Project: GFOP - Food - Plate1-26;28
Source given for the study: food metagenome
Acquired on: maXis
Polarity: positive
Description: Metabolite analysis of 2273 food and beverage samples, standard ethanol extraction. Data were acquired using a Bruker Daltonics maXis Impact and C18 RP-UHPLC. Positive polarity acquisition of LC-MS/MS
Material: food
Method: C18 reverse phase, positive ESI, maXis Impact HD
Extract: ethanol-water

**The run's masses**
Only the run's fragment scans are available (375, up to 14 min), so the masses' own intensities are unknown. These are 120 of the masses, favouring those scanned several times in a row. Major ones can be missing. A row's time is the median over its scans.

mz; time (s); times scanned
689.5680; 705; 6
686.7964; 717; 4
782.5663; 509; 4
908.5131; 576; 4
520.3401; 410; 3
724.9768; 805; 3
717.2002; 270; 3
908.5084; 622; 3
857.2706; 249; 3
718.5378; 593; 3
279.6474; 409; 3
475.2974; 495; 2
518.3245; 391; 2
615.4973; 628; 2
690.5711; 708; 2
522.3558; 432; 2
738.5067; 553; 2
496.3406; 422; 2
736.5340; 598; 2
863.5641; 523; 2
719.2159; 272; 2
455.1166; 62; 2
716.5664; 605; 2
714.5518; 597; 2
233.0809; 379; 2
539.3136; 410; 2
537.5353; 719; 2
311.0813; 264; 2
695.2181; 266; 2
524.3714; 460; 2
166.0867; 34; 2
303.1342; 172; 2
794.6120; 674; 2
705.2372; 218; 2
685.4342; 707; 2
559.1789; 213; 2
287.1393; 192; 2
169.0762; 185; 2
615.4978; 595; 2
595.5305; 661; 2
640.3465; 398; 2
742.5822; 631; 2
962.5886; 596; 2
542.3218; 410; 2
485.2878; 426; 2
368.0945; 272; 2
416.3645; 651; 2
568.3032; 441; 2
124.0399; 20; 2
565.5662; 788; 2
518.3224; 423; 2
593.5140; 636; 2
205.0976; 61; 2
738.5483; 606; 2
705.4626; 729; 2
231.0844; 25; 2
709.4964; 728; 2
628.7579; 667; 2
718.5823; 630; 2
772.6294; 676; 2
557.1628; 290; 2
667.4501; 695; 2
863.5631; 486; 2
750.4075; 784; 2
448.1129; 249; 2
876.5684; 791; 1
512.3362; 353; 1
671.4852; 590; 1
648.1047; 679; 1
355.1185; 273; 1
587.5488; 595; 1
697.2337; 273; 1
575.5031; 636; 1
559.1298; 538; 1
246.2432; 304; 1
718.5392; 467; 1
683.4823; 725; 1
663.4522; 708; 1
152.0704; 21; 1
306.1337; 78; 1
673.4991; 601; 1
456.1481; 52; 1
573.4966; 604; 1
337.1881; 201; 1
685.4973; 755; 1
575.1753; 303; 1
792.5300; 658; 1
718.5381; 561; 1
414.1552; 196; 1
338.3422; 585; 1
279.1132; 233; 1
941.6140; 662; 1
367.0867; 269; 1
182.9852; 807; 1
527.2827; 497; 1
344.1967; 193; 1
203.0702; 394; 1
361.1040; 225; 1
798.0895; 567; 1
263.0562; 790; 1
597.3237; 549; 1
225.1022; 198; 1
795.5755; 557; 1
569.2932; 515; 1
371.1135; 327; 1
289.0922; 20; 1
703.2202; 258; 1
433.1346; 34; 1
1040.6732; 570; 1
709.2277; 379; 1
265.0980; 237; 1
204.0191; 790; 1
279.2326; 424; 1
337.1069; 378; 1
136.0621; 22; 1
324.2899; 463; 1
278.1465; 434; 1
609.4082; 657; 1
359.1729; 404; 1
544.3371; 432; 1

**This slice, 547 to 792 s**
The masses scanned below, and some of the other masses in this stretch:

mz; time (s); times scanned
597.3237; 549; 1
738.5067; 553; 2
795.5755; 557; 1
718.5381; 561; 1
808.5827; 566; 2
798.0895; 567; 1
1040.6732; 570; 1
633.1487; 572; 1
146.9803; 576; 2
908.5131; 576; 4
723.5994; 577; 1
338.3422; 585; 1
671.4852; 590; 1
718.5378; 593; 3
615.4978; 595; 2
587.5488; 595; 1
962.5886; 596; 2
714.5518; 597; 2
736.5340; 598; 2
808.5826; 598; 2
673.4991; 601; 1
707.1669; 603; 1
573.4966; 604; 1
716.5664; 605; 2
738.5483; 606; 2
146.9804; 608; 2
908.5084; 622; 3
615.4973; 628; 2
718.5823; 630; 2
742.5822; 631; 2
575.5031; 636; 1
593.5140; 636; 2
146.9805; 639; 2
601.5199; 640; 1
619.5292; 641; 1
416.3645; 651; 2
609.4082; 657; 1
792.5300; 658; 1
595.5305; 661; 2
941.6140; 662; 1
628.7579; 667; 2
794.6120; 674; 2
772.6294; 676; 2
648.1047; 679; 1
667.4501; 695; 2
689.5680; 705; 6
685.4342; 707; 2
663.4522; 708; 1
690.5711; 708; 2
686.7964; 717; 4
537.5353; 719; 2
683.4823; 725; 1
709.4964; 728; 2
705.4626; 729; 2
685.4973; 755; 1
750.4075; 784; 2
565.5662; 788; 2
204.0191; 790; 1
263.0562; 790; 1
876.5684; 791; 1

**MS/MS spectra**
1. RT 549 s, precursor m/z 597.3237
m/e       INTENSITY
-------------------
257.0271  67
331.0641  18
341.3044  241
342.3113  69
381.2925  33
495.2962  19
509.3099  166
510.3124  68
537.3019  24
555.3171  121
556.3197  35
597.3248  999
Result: Tentative composition C29H50NaO11+. This scan alone may not settle the call.

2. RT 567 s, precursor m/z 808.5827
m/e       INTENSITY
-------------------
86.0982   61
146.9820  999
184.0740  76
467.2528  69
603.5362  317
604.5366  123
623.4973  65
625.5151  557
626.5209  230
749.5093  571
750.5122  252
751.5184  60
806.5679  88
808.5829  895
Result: Ion C44H84NNaO8P+, likely [M+Na]+ of C44H84NO8P; structure open. Estimated probability 0.71. Class: Glycerophospholipids.
Peak assignments:
  808.5829 = C44H84NNaO8P+ (precursor)
  749.5093 = C41H75NaO8P+ (loss of C3H9N)
  146.9820 = C2H5NaO4P+

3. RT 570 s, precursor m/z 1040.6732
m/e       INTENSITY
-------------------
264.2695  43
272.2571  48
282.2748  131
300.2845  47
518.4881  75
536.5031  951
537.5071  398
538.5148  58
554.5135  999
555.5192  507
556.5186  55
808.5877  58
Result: Tentative composition C52H98NO19+. Some main peaks are unassigned, so the spectrum may be mixed.

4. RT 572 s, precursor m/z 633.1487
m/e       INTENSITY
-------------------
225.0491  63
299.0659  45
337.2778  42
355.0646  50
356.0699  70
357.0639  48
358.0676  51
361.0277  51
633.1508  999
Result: Likely siloxane background ion. This scan alone may not settle the call. Estimated probability 0.93.

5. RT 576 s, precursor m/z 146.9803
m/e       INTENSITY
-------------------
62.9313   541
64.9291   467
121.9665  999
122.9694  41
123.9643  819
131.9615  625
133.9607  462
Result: Likely inorganic or metal-containing ion. Estimated probability 0.80.

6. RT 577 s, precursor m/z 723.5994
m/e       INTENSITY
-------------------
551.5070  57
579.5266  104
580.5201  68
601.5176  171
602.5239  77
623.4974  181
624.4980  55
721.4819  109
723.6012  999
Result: Tentative composition C44H80N2NaO4+. Another ion of the same compound would help confirm this.

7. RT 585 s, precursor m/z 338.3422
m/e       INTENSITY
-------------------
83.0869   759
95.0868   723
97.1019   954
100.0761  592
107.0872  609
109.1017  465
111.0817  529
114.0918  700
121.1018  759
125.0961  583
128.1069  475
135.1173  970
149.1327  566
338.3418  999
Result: Ion C22H44NO+, likely [M+H]+ of C22H43NO; structure open. Estimated probability 0.97. Class: Fatty Acyls.
Peak assignments:
  338.3418 = C22H44NO+ (precursor)
  149.1327 = C11H17+
  135.1173 = C10H15+
  128.1069 = C7H14NO+
  125.0961 = C8H13O+
  121.1018 = C9H13+
  114.0918 = C6H12NO+
  111.0817 = C7H11O+
  109.1017 = C8H13+
  100.0761 = C5H10NO+
  97.1019 = C7H13+
  95.0868 = C7H11+
  83.0869 = C6H11+

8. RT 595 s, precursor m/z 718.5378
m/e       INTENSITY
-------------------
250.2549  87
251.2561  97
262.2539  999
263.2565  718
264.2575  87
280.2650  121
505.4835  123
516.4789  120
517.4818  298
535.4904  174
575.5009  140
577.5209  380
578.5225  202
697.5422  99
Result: Level 3: PE 34:1 | C39H76NO8P | [M+H]+.
Peak assignments:
  577.5209 = C37H69O4+
  517.4818 = C38H61+
  516.4789 = C34H62NO2+
  280.2650 = C18H34NO+
  262.2539 = C18H32N+
  250.2549 = C17H32N+

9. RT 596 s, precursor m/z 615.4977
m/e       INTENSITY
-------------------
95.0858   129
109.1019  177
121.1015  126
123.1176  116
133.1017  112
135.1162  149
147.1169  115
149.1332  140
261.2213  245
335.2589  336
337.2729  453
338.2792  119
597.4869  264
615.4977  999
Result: Composition C39H67O5+; not identified further. Estimated probability 1.00. Class: Glycerolipids.
Peak assignments:
  615.4977 = C39H67O5+ (precursor)
  335.2589 = C21H35O3+
  261.2213 = C18H29O+
  149.1332 = C11H17+
  147.1169 = C11H15+
  133.1017 = C10H13+
  123.1176 = C9H15+
  121.1015 = C9H13+
  109.1019 = C8H13+
  95.0858 = C7H11+

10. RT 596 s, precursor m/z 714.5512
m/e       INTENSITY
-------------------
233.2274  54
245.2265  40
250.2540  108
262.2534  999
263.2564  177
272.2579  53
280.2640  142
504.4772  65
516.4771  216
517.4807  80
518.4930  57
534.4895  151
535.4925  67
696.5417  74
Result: A weak lead: HexCer 34:2;O3, C40H75NO9, [M+H]+. Estimated probability 0.53.
Peak assignments:
  696.5417 = C40H74NO8+ (loss of H2O)
  534.4895 = C34H64NO3+
  280.2640 = C18H34NO+
  262.2534 = C18H32N+
  250.2540 = C17H32N+
  245.2265 = C18H29+
  233.2274 = C17H29+

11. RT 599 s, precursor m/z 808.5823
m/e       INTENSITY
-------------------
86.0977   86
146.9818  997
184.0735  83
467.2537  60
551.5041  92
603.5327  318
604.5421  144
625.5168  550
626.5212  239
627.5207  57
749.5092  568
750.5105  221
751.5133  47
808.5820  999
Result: Composition C44H84NNaO8P+; not identified further. Estimated probability 0.95. Class: Glycerophospholipids.
Peak assignments:
  808.5820 = C44H84NNaO8P+ (precursor)
  749.5092 = C41H75NaO8P+ (loss of C3H9N)
  467.2537 = C23H41NaO6P+
  146.9818 = C2H5NaO4P+
  86.0977 = C5H12N+

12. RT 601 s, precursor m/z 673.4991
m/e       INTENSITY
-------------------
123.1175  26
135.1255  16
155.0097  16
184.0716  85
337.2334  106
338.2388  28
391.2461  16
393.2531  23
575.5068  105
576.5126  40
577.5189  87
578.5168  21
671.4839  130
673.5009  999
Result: By mass alone: 123.1175 C9H15+.

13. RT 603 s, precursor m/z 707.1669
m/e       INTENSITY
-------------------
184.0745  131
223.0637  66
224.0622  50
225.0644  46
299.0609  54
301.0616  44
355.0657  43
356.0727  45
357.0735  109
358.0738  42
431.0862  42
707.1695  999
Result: Likely siloxane background ion. This scan alone may not settle the call. Estimated probability 0.93.

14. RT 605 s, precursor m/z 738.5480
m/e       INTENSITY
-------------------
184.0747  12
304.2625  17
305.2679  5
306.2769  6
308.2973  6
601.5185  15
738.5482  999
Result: Lipid: PC O-34:5 (C42H76NO7P, [M+H]+). Only the total of carbons and double bonds is known.
Peak assignments:
  738.5482 = C42H77NO7P+ (precursor)
  308.2973 = C20H38NO+
  184.0747 = C5H15NO4P+

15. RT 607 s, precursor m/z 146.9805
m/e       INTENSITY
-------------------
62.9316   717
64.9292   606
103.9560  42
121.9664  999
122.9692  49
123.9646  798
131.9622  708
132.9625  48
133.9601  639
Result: Likely inorganic or metal-containing ion. Estimated probability 0.80.

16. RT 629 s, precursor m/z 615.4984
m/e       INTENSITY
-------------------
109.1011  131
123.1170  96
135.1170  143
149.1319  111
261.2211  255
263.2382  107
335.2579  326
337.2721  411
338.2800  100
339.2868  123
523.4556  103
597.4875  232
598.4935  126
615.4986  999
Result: Composition C39H67O5+; not identified further. This scan alone may not settle the call.

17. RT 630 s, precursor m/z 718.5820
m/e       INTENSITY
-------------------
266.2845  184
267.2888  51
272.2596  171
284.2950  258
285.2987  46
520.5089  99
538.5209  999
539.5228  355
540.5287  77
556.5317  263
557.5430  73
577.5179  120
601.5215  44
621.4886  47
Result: A weak lead: HexCer 34:0;O3, C40H79NO9, [M+H]+. Estimated probability 0.55.
Peak assignments:
  601.5215 = C39H69O4+
  556.5317 = C34H70NO4+
  538.5209 = C34H68NO3+
  520.5089 = C34H66NO2+
  284.2950 = C18H38NO+
  272.2596 = C16H34NO2+
  266.2845 = C18H36N+

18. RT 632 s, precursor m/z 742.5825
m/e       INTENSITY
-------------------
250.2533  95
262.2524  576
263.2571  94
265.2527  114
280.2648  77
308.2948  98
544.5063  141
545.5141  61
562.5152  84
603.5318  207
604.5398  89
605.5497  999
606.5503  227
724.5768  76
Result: Composition C42H80NO9+; not identified further. This scan alone may not settle the call.

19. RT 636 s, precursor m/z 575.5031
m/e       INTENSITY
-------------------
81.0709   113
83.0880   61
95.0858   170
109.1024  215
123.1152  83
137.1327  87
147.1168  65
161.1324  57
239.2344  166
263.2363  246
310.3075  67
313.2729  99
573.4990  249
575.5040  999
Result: Tentative composition C37H67O4+. This scan alone may not settle the call.

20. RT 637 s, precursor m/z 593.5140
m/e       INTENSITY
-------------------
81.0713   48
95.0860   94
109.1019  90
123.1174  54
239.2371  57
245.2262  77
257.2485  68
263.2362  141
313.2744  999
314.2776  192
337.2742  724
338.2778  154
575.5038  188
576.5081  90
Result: Tentative composition C37H69O5+.
Peak assignments:
  575.5038 = C37H67O4+ (loss of H2O)
  337.2742 = C21H37O3+
  313.2744 = C19H37O3+
  257.2485 = C16H33O2+
  239.2371 = C16H31O+
  123.1174 = C9H15+
  109.1019 = C8H13+
  95.0860 = C7H11+
  81.0713 = C6H9+

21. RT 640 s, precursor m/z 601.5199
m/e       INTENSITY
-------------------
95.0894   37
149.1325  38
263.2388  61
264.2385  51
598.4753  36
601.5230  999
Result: Tentative composition C39H69O4+.

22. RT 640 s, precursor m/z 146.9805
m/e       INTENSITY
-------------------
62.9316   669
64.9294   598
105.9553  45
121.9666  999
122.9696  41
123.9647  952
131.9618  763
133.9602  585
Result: Likely inorganic or metal-containing ion. Estimated probability 0.80.

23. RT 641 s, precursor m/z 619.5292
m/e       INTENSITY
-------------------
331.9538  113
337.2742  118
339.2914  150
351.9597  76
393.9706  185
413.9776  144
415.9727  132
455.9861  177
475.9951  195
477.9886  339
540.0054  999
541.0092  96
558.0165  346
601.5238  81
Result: Tentative composition C39H71O5+. Some main peaks are unassigned, so the spectrum may be mixed.

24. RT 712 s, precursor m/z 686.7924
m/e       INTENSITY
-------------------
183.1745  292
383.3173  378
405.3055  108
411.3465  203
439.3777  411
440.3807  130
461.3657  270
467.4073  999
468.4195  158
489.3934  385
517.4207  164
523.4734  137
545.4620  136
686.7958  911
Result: No annotation.

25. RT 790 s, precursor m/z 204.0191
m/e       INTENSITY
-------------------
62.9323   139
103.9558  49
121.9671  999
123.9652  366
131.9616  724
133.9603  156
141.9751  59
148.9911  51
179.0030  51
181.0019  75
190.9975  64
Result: Likely inorganic or metal-containing ion. Estimated probability 0.80.

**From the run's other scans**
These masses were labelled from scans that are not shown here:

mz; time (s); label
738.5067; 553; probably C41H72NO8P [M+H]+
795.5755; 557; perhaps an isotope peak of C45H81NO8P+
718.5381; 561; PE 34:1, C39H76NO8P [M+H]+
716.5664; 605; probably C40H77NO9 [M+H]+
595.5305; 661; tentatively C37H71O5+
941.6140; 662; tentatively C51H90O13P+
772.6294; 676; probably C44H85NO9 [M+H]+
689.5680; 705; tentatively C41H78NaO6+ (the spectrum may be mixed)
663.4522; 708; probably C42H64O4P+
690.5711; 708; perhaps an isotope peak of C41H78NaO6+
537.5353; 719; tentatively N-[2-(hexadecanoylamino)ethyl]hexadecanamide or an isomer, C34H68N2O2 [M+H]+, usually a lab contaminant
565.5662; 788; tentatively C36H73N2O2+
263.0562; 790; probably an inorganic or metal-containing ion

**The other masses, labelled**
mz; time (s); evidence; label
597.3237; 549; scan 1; tentatively C29H50NaO11+
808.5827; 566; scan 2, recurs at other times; probably C44H84NO8P [M+Na]+ (perhaps background, or a peak's tail)
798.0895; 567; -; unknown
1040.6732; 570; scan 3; tentatively C52H98NO19+ (the spectrum may be mixed)
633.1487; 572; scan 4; probably a siloxane background ion
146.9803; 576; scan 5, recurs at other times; probably an inorganic or metal-containing ion (perhaps background, or a peak's tail)
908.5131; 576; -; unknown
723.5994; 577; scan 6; tentatively C44H80N2NaO4+
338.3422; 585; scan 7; probably C22H43NO [M+H]+
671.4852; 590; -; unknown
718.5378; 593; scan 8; PE 34:1, C39H76NO8P [M+H]+
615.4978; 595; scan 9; C39H67O5+
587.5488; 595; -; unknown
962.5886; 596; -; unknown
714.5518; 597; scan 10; tentatively HexCer 34:2;O3, C40H75NO9 [M+H]+
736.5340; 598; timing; probably [M+Na]+ of the molecule that gives 714.5518 (tentatively HexCer 34:2;O3)
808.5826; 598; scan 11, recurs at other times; C44H84NNaO8P+ (perhaps background, or a peak's tail)
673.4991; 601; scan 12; unknown
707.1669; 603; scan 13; probably a siloxane background ion
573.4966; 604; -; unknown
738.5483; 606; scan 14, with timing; PC O-34:5, C42H76NO7P [M+H]+, though it may just be [M+Na]+ of the molecule that gives 716.5664 (C40H77NO9)
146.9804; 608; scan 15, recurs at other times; probably an inorganic or metal-containing ion (perhaps background, or a peak's tail)
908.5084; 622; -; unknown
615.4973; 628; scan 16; probably C39H67O5+
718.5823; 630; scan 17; tentatively HexCer 34:0;O3, C40H79NO9 [M+H]+
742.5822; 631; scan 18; probably C42H80NO9+
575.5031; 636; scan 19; tentatively C37H67O4+
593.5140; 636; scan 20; tentatively C37H69O5+
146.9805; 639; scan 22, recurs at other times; probably an inorganic or metal-containing ion (perhaps background, or a peak's tail)
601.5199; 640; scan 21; tentatively C39H69O4+
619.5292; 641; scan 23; tentatively C39H71O5+ (the spectrum may be mixed)
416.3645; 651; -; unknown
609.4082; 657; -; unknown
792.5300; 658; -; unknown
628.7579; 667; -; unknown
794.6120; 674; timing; probably [M+Na]+ of the molecule that gives 772.6294 (C44H85NO9)
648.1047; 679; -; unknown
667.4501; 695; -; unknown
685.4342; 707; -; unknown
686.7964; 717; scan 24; unknown
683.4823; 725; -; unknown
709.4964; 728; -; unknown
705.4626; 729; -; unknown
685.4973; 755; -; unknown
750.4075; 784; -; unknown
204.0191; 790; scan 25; probably an inorganic or metal-containing ion
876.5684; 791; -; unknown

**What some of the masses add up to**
- At 597 s, 2 masses probably come from one molecule, tentatively HexCer 34:2;O3 (C40H75NO9): 714.5518 [M+H]+ and 736.5340 [M+Na]+.
- At 676 s, 2 masses probably come from one molecule, C44H85NO9: 772.6294 [M+H]+ and 794.6120 [M+Na]+.